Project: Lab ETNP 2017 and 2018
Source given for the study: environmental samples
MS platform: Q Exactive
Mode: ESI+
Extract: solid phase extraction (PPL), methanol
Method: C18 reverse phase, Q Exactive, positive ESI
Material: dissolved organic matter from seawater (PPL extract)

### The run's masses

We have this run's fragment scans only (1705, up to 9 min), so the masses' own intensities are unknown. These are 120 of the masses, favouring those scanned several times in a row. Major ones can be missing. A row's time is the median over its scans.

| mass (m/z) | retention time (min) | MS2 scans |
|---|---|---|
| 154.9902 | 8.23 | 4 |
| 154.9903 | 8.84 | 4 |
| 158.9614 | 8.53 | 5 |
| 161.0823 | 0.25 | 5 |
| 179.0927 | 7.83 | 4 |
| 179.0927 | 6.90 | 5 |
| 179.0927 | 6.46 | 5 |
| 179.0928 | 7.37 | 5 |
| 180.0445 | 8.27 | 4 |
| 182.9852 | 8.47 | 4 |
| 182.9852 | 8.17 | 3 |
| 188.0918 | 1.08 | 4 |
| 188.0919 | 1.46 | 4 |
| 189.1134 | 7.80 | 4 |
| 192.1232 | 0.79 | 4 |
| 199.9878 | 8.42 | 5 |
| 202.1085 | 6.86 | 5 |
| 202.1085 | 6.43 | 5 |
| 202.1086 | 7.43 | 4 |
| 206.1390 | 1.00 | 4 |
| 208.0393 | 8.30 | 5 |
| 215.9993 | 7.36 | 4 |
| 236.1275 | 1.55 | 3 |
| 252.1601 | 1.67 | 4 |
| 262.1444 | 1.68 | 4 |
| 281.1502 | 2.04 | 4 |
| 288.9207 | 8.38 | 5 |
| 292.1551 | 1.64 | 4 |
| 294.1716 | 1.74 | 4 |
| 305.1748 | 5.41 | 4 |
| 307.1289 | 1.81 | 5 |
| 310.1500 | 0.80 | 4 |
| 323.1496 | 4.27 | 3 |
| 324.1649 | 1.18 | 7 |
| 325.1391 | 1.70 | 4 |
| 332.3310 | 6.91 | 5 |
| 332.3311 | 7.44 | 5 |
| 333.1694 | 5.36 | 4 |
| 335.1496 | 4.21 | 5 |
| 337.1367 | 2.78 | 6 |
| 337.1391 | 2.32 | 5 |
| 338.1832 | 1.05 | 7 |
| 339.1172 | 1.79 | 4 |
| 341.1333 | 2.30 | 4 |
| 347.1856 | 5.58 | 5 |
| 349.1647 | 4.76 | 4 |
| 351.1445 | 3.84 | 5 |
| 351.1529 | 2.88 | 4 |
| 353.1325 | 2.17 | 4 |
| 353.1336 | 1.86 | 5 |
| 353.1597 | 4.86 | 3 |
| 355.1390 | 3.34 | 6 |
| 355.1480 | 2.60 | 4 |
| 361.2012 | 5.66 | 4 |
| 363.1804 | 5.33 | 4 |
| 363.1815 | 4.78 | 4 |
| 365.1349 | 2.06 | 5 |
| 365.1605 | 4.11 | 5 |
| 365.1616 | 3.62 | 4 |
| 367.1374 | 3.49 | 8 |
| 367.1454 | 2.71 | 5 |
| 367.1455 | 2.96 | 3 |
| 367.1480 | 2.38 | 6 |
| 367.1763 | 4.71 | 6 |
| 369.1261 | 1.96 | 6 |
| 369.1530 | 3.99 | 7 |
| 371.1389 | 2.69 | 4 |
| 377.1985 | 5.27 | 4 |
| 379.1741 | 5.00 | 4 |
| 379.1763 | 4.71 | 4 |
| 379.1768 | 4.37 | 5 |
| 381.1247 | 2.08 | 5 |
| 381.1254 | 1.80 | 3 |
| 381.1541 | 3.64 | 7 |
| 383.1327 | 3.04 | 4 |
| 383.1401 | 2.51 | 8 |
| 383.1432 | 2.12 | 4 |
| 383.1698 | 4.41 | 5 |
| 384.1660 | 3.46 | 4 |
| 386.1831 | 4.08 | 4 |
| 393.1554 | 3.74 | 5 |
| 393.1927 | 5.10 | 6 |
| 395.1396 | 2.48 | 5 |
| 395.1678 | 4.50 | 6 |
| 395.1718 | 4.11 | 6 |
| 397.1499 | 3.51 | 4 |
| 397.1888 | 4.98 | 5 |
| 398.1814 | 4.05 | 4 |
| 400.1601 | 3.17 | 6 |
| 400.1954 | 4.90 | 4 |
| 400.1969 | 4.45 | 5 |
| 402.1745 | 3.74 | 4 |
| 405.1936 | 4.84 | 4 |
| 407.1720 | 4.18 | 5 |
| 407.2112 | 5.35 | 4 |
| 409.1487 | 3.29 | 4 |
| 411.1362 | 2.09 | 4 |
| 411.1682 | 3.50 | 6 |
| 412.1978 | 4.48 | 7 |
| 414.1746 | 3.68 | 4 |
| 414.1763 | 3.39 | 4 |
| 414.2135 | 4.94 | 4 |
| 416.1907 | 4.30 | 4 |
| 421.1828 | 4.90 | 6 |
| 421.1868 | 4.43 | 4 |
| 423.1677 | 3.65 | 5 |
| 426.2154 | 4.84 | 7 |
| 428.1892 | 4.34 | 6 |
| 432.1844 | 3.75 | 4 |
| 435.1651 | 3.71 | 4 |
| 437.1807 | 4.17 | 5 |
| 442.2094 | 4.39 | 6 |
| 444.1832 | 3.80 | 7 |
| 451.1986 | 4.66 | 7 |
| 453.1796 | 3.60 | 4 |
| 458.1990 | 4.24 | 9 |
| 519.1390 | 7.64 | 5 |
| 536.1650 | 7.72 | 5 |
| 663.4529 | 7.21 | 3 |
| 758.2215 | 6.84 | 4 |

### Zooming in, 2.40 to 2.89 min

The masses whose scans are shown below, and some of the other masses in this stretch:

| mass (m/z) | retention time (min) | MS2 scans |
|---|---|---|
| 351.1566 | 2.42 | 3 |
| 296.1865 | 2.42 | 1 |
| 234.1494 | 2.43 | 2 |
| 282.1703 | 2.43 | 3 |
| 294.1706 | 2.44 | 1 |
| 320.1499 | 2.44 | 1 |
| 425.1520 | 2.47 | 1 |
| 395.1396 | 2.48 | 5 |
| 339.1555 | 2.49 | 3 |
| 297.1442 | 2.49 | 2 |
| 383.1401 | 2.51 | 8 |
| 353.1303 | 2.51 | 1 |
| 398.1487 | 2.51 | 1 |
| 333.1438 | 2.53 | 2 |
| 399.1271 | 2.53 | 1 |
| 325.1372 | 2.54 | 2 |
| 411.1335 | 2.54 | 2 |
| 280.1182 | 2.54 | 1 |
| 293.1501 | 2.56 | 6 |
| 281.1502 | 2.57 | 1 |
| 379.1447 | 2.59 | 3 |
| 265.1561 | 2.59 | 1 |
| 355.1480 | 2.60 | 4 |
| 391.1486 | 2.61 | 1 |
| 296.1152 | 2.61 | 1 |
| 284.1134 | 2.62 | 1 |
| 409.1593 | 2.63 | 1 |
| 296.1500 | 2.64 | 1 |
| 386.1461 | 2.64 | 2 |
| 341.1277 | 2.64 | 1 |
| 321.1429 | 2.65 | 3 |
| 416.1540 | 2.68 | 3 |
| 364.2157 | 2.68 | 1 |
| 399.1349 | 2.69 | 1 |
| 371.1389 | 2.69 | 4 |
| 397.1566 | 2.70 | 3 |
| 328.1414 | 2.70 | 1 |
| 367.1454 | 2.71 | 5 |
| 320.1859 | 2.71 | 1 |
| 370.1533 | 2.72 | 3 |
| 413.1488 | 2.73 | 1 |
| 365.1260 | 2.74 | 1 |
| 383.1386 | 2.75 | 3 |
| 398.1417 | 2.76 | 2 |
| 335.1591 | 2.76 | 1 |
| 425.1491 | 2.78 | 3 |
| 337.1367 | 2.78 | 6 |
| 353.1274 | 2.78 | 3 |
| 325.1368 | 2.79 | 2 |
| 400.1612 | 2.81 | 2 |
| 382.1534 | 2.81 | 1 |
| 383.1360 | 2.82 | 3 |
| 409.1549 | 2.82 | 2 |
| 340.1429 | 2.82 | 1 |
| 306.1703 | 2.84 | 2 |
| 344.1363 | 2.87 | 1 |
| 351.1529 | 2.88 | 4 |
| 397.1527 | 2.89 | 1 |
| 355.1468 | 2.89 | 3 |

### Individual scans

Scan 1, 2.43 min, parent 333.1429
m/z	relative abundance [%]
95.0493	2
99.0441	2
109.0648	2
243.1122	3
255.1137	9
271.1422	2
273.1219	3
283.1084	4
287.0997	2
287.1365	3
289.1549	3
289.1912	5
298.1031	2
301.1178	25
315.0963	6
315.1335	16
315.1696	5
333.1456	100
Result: Precursor loses H2O to 315.1335, CH4O to 301.1178, CH2O2 to 287.1365, C2H4O2 to 273.1219. Low-mass fragments fit 109.0648 C7H9O+, 99.0441 C5H7O2+, 95.0493 C6H7O+.

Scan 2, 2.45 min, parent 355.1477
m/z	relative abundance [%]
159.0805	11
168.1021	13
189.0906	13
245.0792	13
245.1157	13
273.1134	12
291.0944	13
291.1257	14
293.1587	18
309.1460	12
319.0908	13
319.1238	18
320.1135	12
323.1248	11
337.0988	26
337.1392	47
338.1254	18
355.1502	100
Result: No annotation.

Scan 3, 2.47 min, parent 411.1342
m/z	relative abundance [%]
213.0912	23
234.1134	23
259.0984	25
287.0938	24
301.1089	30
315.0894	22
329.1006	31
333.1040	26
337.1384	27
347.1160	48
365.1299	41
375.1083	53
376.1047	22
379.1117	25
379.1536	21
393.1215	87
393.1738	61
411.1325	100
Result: Precursor loses CH2O2 to 365.1299.

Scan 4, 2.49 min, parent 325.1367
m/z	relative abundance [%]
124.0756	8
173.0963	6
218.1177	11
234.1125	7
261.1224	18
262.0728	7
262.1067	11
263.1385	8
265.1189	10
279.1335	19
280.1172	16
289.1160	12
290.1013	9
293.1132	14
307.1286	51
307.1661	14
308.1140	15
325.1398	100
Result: Precursor loses 2 H2O to 289.1160. Low-mass fragments fit 124.0756 C7H10NO+.

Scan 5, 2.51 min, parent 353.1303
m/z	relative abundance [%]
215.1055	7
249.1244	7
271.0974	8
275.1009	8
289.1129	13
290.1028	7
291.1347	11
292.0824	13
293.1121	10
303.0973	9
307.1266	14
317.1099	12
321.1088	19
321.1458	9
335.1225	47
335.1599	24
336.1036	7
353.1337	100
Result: Likely metal adduct ion.

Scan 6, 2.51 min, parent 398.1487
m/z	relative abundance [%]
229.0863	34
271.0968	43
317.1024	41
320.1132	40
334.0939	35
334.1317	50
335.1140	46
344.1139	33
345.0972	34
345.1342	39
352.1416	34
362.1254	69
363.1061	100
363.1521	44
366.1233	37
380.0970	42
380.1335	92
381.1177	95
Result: Precursor loses CH4O to 366.1233, CH2O2 + H2O to 334.1317.

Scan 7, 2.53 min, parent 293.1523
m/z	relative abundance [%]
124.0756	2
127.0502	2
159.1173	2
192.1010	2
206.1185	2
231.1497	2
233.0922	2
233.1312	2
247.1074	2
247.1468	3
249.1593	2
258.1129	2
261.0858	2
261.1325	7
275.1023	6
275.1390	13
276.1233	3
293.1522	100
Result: Precursor loses CH2O2 to 247.1468, C2H4O2 to 233.1312. Low-mass fragments fit 159.1173 C12H15+.

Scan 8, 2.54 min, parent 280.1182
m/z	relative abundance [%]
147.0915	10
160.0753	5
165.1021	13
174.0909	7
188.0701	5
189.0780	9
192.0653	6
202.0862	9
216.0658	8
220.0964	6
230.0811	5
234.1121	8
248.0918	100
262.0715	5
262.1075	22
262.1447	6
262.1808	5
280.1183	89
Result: Probably not a sample metabolite as such: calcium adduct ion, CaC11H23NO3Na+.

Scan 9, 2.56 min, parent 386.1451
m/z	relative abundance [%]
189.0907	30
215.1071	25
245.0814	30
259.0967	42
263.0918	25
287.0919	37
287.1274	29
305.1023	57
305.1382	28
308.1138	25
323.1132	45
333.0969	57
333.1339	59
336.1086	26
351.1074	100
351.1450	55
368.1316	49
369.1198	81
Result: Precursor loses NH3 to 369.1198, H2O + NH3 to 351.1074.

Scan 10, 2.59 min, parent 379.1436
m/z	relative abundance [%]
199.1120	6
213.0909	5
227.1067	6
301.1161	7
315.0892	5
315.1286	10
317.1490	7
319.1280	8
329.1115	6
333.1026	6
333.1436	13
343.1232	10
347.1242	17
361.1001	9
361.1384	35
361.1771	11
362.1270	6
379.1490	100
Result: Precursor loses 2 H2O to 343.1232, C2H6O to 333.1026, CH2O2 + H2O to 315.1286.

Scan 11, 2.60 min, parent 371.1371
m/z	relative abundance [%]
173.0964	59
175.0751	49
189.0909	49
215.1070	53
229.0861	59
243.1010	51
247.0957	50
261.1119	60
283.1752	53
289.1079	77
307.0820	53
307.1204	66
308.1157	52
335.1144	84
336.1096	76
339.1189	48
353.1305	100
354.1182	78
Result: Probably not a sample metabolite as such: calcium adduct ion, CaC17H26NO4Na+.

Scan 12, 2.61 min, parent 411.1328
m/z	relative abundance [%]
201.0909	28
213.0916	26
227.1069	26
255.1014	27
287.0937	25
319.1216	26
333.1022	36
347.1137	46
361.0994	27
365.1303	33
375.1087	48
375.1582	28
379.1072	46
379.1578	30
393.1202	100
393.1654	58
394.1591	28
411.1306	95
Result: Precursor loses CH4O to 379.1072.

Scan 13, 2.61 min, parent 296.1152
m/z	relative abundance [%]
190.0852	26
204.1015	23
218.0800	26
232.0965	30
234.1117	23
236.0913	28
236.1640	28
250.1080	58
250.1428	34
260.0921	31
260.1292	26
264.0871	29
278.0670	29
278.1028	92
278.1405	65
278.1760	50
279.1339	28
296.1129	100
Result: Unassigned.

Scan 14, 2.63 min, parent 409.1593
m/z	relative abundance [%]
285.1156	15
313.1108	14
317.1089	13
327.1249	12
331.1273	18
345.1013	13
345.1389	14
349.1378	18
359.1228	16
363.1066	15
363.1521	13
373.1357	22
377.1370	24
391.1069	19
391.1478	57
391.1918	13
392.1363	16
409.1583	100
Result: Precursor loses H2O to 391.1478, C2H4O2 to 349.1378.

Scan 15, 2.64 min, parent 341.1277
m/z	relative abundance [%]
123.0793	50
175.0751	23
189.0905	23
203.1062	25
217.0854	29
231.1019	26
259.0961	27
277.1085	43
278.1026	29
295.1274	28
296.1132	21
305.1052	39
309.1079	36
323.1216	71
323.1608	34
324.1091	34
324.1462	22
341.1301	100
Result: Not annotated.

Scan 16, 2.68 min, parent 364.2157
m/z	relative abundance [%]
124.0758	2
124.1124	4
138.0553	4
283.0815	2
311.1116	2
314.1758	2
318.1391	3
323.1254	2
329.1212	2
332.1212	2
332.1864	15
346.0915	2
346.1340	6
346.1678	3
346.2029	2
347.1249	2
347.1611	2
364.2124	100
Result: Low-mass fragments fit 138.0553 C7H8NO2+, 124.1124 C8H14N+, 124.0758 C7H10NO+.

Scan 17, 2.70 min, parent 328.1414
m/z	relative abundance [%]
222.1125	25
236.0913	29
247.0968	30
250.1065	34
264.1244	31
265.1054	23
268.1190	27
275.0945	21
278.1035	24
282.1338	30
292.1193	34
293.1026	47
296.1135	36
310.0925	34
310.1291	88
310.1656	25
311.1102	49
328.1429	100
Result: Precursor loses 2 H2O to 292.1193, CH2O2 + H2O to 264.1244.

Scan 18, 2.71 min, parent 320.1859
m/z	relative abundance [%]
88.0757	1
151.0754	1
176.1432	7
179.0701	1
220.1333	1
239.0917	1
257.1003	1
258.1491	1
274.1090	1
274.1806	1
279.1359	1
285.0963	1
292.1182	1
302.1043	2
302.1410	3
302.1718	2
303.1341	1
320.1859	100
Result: Precursor loses CH2O2 to 274.1806. Fragment formulas: 258.1491 C16H20NO2+, 220.1333 C13H18NO2+, 179.0701 C10H11O3+, 176.1432 C12H18N+, 151.0754 C9H11O2+, 88.0757 C4H10NO+. C18H26NO4+; most likely C18H25NO4 as [M+H]+. No structure assigned.

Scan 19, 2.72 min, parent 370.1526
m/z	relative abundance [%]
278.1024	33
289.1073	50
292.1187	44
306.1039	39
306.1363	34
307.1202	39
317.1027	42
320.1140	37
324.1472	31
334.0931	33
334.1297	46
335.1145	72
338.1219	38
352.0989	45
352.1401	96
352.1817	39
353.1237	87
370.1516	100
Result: Precursor loses H2O + NH3 to 335.1145, CH2O2 to 324.1472, CH2O2 + H2O to 306.1363. Fragment formulas: 353.1237 C18H17N4O4+, 352.1401 C18H18N5O3+, 335.1145 C18H15N4O3+, 289.1073 C17H13N4O+. Best ion formula, uncertain: C18H20N5O4+.

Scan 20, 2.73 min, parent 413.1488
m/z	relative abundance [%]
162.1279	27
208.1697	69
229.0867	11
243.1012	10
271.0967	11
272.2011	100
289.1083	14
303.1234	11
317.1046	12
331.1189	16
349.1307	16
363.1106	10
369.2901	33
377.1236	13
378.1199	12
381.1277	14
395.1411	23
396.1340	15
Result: Low-mass fragments fit 162.1279 C11H16N+.

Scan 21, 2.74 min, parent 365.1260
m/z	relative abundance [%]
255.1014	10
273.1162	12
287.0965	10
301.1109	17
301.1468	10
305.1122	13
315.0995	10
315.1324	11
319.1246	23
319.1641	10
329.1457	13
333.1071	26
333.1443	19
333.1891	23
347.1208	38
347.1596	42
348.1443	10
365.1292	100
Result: Precursor loses CH2O2 + H2O to 301.1109.

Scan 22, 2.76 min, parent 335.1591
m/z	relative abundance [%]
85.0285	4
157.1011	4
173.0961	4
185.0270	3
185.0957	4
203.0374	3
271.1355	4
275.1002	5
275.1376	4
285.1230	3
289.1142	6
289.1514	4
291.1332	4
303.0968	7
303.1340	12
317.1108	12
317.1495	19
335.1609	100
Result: Precursor loses H2O to 317.1495, CH4O to 303.1340, C2H4O2 to 275.1376. Low-mass fragments fit 157.1011 C12H13+, 85.0285 C4H5O2+.

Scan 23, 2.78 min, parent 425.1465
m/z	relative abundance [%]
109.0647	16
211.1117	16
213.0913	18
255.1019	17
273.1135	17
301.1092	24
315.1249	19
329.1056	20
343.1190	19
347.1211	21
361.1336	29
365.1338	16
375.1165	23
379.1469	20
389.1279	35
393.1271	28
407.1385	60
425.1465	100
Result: Ion C19H18FN8O3+; neutral C19H17FN8O3, RDBE 15; structure open.

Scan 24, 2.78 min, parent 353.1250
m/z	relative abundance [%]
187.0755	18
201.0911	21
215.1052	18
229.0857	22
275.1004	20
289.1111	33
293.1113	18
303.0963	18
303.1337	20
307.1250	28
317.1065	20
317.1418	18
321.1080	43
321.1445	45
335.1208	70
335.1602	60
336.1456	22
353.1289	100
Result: Assigned ions: 229.0857 C14H13O3+, 201.0911 C13H13O2+, 187.0755 C12H11O2+. Best ion formula, uncertain: C17H21O8+.

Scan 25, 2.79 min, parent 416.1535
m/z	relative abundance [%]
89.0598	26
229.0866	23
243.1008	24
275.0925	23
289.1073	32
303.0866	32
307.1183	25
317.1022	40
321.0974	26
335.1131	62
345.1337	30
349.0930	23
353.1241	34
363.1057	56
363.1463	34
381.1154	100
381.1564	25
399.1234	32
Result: Precursor loses H2O + NH3 to 381.1154. Fragments: 353.1241 C17H21O8+, 335.1131 C17H19O7+, 317.1022 C17H17O6+, 303.0866 C16H15O6+, 289.1073 C16H17O5+, 89.0598 C4H9O2+. C18H26NO10+; most likely C18H22O10 as [M+NH4]+. No structure assigned.

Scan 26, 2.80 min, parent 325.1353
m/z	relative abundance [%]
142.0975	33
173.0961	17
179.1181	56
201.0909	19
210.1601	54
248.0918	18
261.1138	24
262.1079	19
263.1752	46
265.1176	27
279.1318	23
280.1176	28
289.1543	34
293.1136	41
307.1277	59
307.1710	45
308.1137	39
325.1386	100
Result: Probably not a sample metabolite as such: calcium adduct ion, CaC15H27NO2S+.

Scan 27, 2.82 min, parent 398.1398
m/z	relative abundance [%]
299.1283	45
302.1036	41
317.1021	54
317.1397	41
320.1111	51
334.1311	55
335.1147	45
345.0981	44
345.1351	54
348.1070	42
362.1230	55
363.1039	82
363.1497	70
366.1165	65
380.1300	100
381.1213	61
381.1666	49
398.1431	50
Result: Likely metal adduct ion.

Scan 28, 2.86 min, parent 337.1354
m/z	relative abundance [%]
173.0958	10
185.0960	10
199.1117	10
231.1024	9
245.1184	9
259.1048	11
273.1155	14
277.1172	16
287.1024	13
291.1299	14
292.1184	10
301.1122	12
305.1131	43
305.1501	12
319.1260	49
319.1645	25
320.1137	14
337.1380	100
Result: Precursor loses H2O to 319.1260, CH2O2 to 291.1299.

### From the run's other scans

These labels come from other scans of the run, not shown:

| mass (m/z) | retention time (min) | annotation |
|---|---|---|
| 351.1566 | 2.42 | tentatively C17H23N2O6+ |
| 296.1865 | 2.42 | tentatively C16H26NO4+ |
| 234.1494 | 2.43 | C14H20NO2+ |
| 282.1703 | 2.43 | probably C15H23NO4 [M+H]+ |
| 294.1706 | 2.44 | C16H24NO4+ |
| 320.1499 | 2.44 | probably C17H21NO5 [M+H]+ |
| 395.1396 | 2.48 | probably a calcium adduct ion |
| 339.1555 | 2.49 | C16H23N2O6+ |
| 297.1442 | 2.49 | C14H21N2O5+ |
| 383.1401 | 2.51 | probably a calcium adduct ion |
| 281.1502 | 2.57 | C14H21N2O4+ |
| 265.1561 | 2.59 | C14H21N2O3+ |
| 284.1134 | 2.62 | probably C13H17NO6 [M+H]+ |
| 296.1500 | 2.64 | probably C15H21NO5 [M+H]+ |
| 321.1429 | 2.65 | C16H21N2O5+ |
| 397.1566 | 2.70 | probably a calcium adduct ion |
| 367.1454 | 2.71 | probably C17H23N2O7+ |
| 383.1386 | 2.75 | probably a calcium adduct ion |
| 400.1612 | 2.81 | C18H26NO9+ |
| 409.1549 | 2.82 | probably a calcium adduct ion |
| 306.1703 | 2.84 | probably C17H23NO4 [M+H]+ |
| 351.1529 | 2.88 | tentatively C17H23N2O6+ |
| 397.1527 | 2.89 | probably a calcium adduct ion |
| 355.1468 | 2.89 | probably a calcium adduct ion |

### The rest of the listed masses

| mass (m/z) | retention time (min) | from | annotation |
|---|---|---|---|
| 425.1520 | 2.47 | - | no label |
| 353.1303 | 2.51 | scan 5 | probably a metal adduct ion |
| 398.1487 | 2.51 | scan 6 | no label |
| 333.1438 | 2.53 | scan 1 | no label |
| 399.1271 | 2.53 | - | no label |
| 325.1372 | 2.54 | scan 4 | no label |
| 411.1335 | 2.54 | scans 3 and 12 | no label |
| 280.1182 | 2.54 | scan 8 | probably a calcium adduct ion |
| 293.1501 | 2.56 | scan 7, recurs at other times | no label (perhaps background, or a peak's tail) |
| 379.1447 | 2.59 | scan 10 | no label |
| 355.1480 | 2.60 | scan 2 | no label |
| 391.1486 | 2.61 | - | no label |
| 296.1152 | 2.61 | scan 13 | no label |
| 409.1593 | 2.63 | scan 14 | no label |
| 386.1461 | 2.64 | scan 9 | no label |
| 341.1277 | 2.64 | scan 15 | no label |
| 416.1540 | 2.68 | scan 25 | probably C18H22O10 [M+NH4]+ |
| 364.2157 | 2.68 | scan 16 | no label |
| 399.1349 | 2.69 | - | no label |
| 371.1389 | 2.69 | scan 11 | probably a calcium adduct ion |
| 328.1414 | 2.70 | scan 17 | no label |
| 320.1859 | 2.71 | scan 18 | probably C18H25NO4 [M+H]+ |
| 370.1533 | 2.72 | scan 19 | tentatively C18H20N5O4+ |
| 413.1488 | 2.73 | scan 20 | no label |
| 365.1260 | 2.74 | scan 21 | no label |
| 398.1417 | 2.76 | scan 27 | probably a metal adduct ion |
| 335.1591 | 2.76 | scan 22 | no label |
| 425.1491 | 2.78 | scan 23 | C19H18FN8O3+ |
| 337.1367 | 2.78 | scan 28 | no label |
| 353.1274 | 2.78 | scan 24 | tentatively C17H21O8+ |
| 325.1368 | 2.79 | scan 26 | probably a calcium adduct ion |
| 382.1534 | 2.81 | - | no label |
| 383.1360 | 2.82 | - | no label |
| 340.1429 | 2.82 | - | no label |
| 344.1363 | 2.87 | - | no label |